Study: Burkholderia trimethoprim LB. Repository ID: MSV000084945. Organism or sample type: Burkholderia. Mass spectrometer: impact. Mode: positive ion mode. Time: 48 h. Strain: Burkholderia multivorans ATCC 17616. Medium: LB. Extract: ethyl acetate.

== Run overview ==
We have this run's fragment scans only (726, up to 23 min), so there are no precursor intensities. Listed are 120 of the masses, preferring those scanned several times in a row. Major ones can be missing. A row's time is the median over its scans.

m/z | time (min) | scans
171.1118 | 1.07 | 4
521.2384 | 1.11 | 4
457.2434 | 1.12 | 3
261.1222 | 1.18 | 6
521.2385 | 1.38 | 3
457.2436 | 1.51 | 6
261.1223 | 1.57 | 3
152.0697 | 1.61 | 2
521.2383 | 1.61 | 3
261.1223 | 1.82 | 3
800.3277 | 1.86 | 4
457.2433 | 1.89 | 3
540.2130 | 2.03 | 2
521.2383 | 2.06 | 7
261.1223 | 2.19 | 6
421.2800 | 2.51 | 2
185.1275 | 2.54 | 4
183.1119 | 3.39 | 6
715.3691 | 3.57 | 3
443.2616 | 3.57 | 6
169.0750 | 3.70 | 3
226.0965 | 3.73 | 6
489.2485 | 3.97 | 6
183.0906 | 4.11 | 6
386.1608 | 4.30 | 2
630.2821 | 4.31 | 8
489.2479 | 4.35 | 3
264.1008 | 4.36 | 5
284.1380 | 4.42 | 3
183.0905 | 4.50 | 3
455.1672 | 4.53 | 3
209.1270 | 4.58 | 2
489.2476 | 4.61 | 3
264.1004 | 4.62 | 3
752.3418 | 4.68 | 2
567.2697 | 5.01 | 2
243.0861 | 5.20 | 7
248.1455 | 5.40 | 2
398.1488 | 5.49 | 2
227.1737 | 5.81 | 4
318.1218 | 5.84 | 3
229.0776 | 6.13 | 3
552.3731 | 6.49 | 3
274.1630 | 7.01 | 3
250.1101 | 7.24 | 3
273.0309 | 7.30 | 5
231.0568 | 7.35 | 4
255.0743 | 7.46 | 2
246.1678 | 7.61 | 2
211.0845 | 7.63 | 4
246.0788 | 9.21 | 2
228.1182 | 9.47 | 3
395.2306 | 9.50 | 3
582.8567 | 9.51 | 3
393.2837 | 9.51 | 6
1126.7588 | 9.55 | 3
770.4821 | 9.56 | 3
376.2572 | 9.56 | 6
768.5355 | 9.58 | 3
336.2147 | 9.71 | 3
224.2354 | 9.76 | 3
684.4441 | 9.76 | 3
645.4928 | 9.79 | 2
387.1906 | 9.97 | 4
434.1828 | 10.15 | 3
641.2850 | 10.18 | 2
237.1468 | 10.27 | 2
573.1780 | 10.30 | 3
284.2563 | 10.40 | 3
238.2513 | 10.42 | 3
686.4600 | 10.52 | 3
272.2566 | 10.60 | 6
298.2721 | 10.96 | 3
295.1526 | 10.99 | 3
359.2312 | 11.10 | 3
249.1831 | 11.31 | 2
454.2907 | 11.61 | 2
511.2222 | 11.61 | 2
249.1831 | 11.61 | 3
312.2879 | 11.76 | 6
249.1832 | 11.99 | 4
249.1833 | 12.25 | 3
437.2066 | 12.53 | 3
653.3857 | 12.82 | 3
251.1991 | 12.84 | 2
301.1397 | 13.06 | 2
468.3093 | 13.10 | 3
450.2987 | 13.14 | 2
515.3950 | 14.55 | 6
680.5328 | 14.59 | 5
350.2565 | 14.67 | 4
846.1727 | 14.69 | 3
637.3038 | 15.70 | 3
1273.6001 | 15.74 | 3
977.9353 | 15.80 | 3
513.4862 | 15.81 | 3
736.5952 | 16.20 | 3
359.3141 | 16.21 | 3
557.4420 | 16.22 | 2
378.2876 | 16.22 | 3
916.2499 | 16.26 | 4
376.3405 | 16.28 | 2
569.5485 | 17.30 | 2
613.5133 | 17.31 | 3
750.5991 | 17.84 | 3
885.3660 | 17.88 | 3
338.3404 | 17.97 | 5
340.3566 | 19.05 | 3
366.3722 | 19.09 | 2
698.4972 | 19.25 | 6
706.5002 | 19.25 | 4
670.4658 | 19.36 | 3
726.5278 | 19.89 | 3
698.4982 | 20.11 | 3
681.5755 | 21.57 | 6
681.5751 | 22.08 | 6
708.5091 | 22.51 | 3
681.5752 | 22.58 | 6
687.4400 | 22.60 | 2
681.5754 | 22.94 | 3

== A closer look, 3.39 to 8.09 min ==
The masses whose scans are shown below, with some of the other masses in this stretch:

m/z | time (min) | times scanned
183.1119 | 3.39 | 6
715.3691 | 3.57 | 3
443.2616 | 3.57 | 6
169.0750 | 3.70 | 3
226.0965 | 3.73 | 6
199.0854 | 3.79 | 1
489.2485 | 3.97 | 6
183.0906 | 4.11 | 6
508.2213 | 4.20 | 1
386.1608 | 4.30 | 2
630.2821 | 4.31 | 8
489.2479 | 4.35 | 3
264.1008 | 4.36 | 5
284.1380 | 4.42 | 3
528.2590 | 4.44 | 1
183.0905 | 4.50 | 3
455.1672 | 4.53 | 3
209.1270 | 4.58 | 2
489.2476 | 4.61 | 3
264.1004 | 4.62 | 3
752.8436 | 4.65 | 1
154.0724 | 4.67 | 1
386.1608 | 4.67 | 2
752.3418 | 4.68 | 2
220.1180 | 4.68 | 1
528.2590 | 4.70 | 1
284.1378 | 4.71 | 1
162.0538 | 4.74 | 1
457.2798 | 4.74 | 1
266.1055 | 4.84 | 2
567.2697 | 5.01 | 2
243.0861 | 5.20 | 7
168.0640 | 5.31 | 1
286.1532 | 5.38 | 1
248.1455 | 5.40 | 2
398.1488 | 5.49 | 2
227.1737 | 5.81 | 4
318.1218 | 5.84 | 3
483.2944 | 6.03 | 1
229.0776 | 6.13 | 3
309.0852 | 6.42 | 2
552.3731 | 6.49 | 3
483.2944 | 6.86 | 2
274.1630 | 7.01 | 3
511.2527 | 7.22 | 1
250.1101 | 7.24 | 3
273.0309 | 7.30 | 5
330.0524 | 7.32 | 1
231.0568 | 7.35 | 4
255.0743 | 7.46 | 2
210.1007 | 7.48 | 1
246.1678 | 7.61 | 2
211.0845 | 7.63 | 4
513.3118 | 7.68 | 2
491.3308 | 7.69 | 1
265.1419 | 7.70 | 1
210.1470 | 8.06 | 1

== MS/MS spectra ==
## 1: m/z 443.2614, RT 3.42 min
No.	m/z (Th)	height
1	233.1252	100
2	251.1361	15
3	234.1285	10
Ion formula C22H36N4NaO4+; adduct and structure open. Confidence 0.97.
Assigned peaks:
  233.1252 C11H18N2NaO2+

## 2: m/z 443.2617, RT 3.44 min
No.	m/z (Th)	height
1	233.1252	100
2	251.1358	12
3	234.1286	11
Ion formula C22H36N4NaO4+; adduct and structure open. Confidence 0.97.
Assigned peaks:
  233.1252 C11H18N2NaO2+
  251.1358 C11H20N2NaO3+

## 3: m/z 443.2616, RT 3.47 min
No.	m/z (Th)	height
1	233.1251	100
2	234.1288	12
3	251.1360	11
Ion formula C22H36N4NaO4+; adduct and structure open. Confidence 0.97.
Assigned peaks:
  233.1251 C11H18N2NaO2+

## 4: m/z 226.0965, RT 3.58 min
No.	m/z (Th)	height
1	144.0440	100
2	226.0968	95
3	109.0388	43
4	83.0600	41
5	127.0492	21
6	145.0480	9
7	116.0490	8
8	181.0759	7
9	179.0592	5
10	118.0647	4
C13H12N3O+; most likely C13H11N3O as [M+H]+. No structure assigned. Confidence 1.00. Likely class: Indoles and derivatives.
Candidates for C13H11N3O [M+H]+, with the chance of each:
  1H-indol-3-yl-(1-methylimidazol-2-yl)methanone, Cn1ccnc1C(=O)c1c[nH]c2ccccc12, p=0.10
  other, p=0.90
Assigned peaks:
  83.0600 C4H7N2+
  109.0388 C5H5N2O+
  116.0490 C8H6N+
  118.0647 C8H8N+
  144.0440 C9H6NO+ (C4H6N2 lost)
  179.0592 C12H7N2+ (CH5NO lost)
  181.0759 C12H9N2+ (CH3NO lost)
  226.0968 C13H12N3O+ precursor

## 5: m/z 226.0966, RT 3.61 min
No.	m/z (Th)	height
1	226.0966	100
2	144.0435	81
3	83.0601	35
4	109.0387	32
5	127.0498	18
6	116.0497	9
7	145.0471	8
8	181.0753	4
C13H12N3O+; most likely C13H11N3O as [M+H]+. No structure assigned. Confidence 1.00. Likely class: Indoles and derivatives.
Candidates for C13H11N3O [M+H]+, with the chance of each:
  1H-indol-3-yl-(1-methylimidazol-2-yl)methanone, Cn1ccnc1C(=O)c1c[nH]c2ccccc12, p=0.10
  other, p=0.90
Assigned peaks:
  83.0601 C4H7N2+
  109.0387 C5H5N2O+
  116.0497 C8H6N+
  144.0435 C9H6NO+ (C4H6N2 lost)
  181.0753 C12H9N2+ (CH3NO lost)
  226.0966 C13H12N3O+ precursor

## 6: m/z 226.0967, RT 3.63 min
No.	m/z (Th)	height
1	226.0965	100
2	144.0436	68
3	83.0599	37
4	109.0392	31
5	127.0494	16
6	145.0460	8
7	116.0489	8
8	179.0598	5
C13H12N3O+; most likely C13H11N3O as [M+H]+. No structure assigned. Confidence 1.00. Likely class: Indoles and derivatives.
Candidates for C13H11N3O [M+H]+, with the chance of each:
  1H-indol-3-yl-(1-methylimidazol-2-yl)methanone, Cn1ccnc1C(=O)c1c[nH]c2ccccc12, p=0.10
  other, p=0.90
Assigned peaks:
  83.0599 C4H7N2+
  109.0392 C5H5N2O+
  116.0489 C8H6N+
  144.0436 C9H6NO+ (C4H6N2 lost)
  179.0598 C12H7N2+ (CH5NO lost)
  226.0965 C13H12N3O+ precursor

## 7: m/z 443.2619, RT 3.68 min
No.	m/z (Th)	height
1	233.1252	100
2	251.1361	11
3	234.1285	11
Ion formula C22H36N4NaO4+; adduct and structure open. Confidence 0.97.
Assigned peaks:
  233.1252 C11H18N2NaO2+

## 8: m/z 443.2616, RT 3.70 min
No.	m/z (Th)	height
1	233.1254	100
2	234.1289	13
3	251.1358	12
Ion formula C22H36N4NaO4+; adduct and structure open. Confidence 0.97.
Assigned peaks:
  233.1254 C11H18N2NaO2+
  251.1358 C11H20N2NaO3+

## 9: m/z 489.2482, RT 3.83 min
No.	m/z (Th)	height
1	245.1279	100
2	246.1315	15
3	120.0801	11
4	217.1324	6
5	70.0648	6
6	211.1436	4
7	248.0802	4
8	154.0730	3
Ion formula C28H33N4O4+; adduct and structure open. Confidence 1.00. Likely class: Carboxylic acids and derivatives.
Assigned peaks:
  70.0648 C4H8N+
  120.0801 C8H10N+
  211.1436 C11H19N2O2+
  217.1324 C13H17N2O+
  245.1279 C14H17N2O2+

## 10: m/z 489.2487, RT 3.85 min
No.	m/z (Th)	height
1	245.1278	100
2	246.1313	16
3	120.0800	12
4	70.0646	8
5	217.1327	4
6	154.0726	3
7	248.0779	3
Ion formula C28H33N4O4+; adduct and structure open. Confidence 1.00. Likely class: Carboxylic acids and derivatives.
Assigned peaks:
  70.0646 C4H8N+
  120.0800 C8H10N+
  217.1327 C13H17N2O+
  245.1278 C14H17N2O2+

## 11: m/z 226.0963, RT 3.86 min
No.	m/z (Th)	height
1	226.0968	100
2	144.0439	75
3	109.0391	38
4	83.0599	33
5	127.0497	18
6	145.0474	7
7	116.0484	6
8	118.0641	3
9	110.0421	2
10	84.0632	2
C13H12N3O+; most likely C13H11N3O as [M+H]+. No structure assigned. Confidence 1.00. Likely class: Indoles and derivatives.
Candidates for C13H11N3O [M+H]+, with the chance of each:
  1H-indol-3-yl-(1-methylimidazol-2-yl)methanone, Cn1ccnc1C(=O)c1c[nH]c2ccccc12, p=0.10
  other, p=0.90
Assigned peaks:
  83.0599 C4H7N2+
  109.0391 C5H5N2O+
  116.0484 C8H6N+
  118.0641 C8H8N+
  144.0439 C9H6NO+ (C4H6N2 lost)
  226.0968 C13H12N3O+ precursor

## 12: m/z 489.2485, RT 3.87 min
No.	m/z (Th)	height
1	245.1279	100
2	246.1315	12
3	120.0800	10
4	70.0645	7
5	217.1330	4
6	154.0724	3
Ion formula C28H33N4O4+; adduct and structure open. Confidence 1.00. Likely class: Carboxylic acids and derivatives.
Assigned peaks:
  70.0645 C4H8N+
  120.0800 C8H10N+
  245.1279 C14H17N2O2+

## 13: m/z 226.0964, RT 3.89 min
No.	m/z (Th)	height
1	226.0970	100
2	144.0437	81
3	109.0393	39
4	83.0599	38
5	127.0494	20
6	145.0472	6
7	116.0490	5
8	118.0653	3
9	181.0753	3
C13H12N3O+; most likely C13H11N3O as [M+H]+. No structure assigned. Confidence 1.00. Likely class: Indoles and derivatives.
Candidates for C13H11N3O [M+H]+, with the chance of each:
  1H-indol-3-yl-(1-methylimidazol-2-yl)methanone, Cn1ccnc1C(=O)c1c[nH]c2ccccc12, p=0.10
  other, p=0.90
Assigned peaks:
  83.0599 C4H7N2+
  109.0393 C5H5N2O+
  116.0490 C8H6N+
  118.0653 C8H8N+
  144.0437 C9H6NO+ (C4H6N2 lost)
  181.0753 C12H9N2+ (CH3NO lost)
  226.0970 C13H12N3O+ precursor

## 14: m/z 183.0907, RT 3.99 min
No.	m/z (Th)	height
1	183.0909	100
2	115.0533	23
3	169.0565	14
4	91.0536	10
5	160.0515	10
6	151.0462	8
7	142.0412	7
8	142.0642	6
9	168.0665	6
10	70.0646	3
Harman, Cc1nccc2c1[nH]c1ccccc12; C12H10N2, [M+H]+. No standard was run. Confidence 0.92. Likely class: Harmala alkaloids.
Candidates for C12H10N2 [M+H]+, with the chance of each:
  Harman, Cc1nccc2c1[nH]c1ccccc12, p=0.92
  other, p=0.08
Assigned peaks:
  91.0536 C7H7+ (C5H4N2 lost)
  115.0533 C9H7+ (C3H4N2 lost)
  142.0642 C10H8N+ (C2H3N lost)
  168.0665 C11H8N2+•
  183.0909 C12H11N2+ precursor

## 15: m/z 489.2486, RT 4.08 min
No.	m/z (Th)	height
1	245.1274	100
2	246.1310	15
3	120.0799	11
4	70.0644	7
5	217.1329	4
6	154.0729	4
Ion formula C28H33N4O4+; adduct and structure open. Confidence 1.00. Likely class: Carboxylic acids and derivatives.
Assigned peaks:
  70.0644 C4H8N+
  120.0799 C8H10N+
  217.1329 C13H17N2O+
  245.1274 C14H17N2O2+

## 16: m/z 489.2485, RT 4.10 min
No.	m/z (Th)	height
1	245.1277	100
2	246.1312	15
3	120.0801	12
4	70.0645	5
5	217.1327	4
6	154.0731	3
Ion formula C28H33N4O4+; adduct and structure open. Confidence 1.00. Likely class: Carboxylic acids and derivatives.
Assigned peaks:
  70.0645 C4H8N+
  120.0801 C8H10N+
  217.1327 C13H17N2O+
  245.1277 C14H17N2O2+

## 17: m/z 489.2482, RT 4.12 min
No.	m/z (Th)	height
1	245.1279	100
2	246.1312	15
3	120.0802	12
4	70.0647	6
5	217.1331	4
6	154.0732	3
Ion formula C28H33N4O4+; adduct and structure open. Confidence 1.00. Likely class: Carboxylic acids and derivatives.
Assigned peaks:
  70.0647 C4H8N+
  120.0802 C8H10N+
  245.1279 C14H17N2O2+

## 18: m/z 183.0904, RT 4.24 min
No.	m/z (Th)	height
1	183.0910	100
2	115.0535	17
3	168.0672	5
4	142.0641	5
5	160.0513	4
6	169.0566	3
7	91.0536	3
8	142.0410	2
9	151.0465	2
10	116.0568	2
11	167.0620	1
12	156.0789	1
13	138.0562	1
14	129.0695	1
Ion formula C12H11N2+; adduct and structure open. Confidence 1.00. Likely class: Harmala alkaloids.
Assigned peaks:
  91.0536 C7H7+ (C5H4N2 lost)
  115.0535 C9H7+ (C3H4N2 lost)
  129.0695 C10H9+ (C2H2N2 lost)
  142.0641 C10H8N+ (C2H3N lost)
  156.0789 C11H10N+ (HCN lost)
  168.0672 C11H8N2+•
  183.0910 C12H11N2+ precursor

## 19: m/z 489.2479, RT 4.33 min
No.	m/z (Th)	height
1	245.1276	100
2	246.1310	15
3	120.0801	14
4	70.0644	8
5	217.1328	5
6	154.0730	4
Ion formula C28H33N4O4+; adduct and structure open. Confidence 1.00. Likely class: Carboxylic acids and derivatives.
Assigned peaks:
  70.0644 C4H8N+
  120.0801 C8H10N+
  217.1328 C13H17N2O+
  245.1276 C14H17N2O2+

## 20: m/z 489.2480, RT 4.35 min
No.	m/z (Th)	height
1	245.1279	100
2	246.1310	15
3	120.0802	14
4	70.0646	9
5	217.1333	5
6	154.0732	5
Ion formula C28H33N4O4+; adduct and structure open. Confidence 1.00. Likely class: Carboxylic acids and derivatives.
Assigned peaks:
  70.0646 C4H8N+
  120.0802 C8H10N+
  217.1333 C13H17N2O+
  245.1279 C14H17N2O2+

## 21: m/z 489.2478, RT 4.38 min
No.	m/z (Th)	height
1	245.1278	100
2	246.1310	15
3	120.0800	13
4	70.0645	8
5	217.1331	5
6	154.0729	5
Ion formula C28H33N4O4+; adduct and structure open. Confidence 1.00. Likely class: Carboxylic acids and derivatives.
Assigned peaks:
  70.0645 C4H8N+
  120.0800 C8H10N+
  217.1331 C13H17N2O+
  245.1278 C14H17N2O2+

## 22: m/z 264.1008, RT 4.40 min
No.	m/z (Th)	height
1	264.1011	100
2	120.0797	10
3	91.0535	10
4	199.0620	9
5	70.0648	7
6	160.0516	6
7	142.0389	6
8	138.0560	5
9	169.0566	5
The ion is best explained as C17H14NO2+.
Assigned peaks:
  91.0535 C7H7+
  160.0516 C10H8O2+•
  199.0620 C12H9NO2+•
  264.1011 C17H14NO2+ precursor

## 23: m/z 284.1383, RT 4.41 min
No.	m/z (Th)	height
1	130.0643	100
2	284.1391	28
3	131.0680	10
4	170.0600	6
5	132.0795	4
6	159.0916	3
cyclo(L-Trp-L-Pro), C16H17N3O2, [M+H]+, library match (level 2). SMILES C1CCC2C(=O)NC(Cc3c[nH]c4ccccc34)C(=O)N12. Compound class: Organic acids and derivatives / Carboxylic acids and derivatives.
Assigned peaks:
  130.0643 C9H8N+ indolylmethyl (quinolinium)
  132.0795 C9H10N+ (*Cc1c[nH]c2ccccc12)
  159.0916 C10H11N2+ tryptophan immonium
  170.0600 C11H8NO+
  284.1391 C16H18N3O2+ precursor

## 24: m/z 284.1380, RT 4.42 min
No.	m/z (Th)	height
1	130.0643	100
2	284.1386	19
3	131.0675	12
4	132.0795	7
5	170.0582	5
[M+H]+ of cyclo(L-Trp-L-Pro) (C16H17N3O2); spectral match. O=C1NC(Cc2c[nH]c3ccccc23)C(=O)N2CCCC12. Class: Organic acids and derivatives > Carboxylic acids and derivatives.
Assigned peaks:
  130.0643 C9H8N+ indolylmethyl (quinolinium)
  132.0795 C9H10N+ (*Cc1c[nH]c2ccccc12)
  170.0582 C11H8NO+
  284.1386 C16H18N3O2+ precursor

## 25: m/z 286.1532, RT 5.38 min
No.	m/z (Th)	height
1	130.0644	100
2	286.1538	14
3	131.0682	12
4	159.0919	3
C16H20N3O2+; most likely C16H19N3O2 as [M+H]+. No structure assigned. Confidence 0.91.
Assigned peaks:
  130.0644 C9H8N+
  286.1538 C16H20N3O2+ precursor

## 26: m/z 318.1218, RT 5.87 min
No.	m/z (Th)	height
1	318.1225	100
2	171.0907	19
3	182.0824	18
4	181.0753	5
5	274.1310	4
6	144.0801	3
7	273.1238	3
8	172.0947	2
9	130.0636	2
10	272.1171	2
Ion formula C19H16N3O2+; adduct and structure open. Confidence 0.95.
Assigned peaks:
  130.0636 C9H8N+
  144.0801 C10H10N+
  171.0907 C11H11N2+
  181.0753 C12H9N2+
  182.0824 C12H10N2+•
  272.1171 C18H14N3+ (CH2O2 lost)
  273.1238 C18H15N3+•
  274.1310 C18H16N3+ (CO2 lost)
  318.1225 C19H16N3O2+ precursor

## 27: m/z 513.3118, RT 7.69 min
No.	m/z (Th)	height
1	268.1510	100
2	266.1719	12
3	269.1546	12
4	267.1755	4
Ion formula C24H46N2NaO8+; adduct and structure open. Another ion of the same compound would help confirm this. Confidence 0.96.
Assigned peaks:
  268.1510 C12H23NNaO4+

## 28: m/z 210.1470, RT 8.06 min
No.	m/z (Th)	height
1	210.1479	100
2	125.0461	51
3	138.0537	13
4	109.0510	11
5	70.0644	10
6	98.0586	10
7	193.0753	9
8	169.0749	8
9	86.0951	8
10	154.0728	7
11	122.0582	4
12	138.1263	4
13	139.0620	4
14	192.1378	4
C12H20NO2+; most likely C12H19NO2 as [M+H]+. No structure assigned. Confidence 0.86.
Candidates for C12H19NO2 [M+H]+, with the chance of each:
  2,5-diethoxy-N-ethylaniline, CCNc1cc(OCC)ccc1OCC, p=0.13
  other, p=0.87
Assigned peaks:
  70.0644 C4H8N+
  86.0951 C5H12N+
  98.0586 C5H8NO+
  109.0510 C6H7NO+•
  125.0461 C6H7NO2+•
  138.0537 C7H8NO2+ (C5H12 lost)
  138.1263 C9H16N+ (C3H4O2 lost)
  192.1378 C12H18NO+ (H2O lost)
  210.1479 C12H20NO2+ precursor

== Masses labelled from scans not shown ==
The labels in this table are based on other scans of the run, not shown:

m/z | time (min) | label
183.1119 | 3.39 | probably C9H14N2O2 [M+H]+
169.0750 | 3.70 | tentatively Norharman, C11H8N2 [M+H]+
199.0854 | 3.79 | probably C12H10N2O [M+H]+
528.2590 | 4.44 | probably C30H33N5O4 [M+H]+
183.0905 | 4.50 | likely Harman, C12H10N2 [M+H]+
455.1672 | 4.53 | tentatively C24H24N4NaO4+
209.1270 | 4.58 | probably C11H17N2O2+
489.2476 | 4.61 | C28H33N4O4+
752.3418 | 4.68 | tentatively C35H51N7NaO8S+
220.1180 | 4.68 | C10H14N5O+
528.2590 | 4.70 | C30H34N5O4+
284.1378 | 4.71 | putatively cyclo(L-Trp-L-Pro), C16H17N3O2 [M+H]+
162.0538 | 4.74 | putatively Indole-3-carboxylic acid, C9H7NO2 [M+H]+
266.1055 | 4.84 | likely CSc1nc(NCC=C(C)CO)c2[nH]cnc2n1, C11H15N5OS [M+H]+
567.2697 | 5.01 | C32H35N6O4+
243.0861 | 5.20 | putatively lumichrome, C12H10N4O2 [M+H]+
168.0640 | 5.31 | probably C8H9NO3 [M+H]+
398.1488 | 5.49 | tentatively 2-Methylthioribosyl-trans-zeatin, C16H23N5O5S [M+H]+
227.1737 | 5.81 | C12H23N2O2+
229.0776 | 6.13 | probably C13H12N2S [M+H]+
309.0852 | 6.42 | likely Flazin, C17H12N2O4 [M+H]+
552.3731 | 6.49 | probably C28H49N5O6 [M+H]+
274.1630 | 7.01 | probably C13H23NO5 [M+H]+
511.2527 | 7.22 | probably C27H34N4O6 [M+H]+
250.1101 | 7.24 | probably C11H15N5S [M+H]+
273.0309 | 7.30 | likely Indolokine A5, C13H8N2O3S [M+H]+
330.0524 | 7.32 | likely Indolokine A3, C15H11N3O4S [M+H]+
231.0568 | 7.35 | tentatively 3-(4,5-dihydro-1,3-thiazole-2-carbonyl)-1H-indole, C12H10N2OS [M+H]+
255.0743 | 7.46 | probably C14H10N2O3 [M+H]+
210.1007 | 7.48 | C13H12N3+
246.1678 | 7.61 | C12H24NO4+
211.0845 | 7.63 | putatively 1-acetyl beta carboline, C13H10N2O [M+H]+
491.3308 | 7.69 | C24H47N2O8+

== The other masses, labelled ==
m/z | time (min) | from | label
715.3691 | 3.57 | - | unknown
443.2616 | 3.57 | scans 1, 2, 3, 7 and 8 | C22H36N4NaO4+
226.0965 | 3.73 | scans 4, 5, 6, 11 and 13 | probably C13H11N3O [M+H]+
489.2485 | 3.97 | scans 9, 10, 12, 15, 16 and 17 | C28H33N4O4+
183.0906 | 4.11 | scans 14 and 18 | Harman, C12H10N2 [M+H]+
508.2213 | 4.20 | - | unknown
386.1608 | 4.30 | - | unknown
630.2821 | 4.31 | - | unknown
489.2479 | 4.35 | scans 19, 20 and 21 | C28H33N4O4+
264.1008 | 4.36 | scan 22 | C17H14NO2+
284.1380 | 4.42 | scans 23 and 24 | putatively cyclo(L-Trp-L-Pro), C16H17N3O2 [M+H]+
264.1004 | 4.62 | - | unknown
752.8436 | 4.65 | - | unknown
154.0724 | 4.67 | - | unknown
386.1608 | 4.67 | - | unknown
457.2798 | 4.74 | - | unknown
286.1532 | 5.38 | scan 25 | probably C16H19N3O2 [M+H]+
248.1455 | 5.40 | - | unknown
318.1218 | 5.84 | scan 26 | C19H16N3O2+
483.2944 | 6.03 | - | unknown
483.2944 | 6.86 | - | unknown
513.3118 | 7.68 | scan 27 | probably C24H46N2NaO8+
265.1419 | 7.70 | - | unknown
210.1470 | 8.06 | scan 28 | probably C12H19NO2 [M+H]+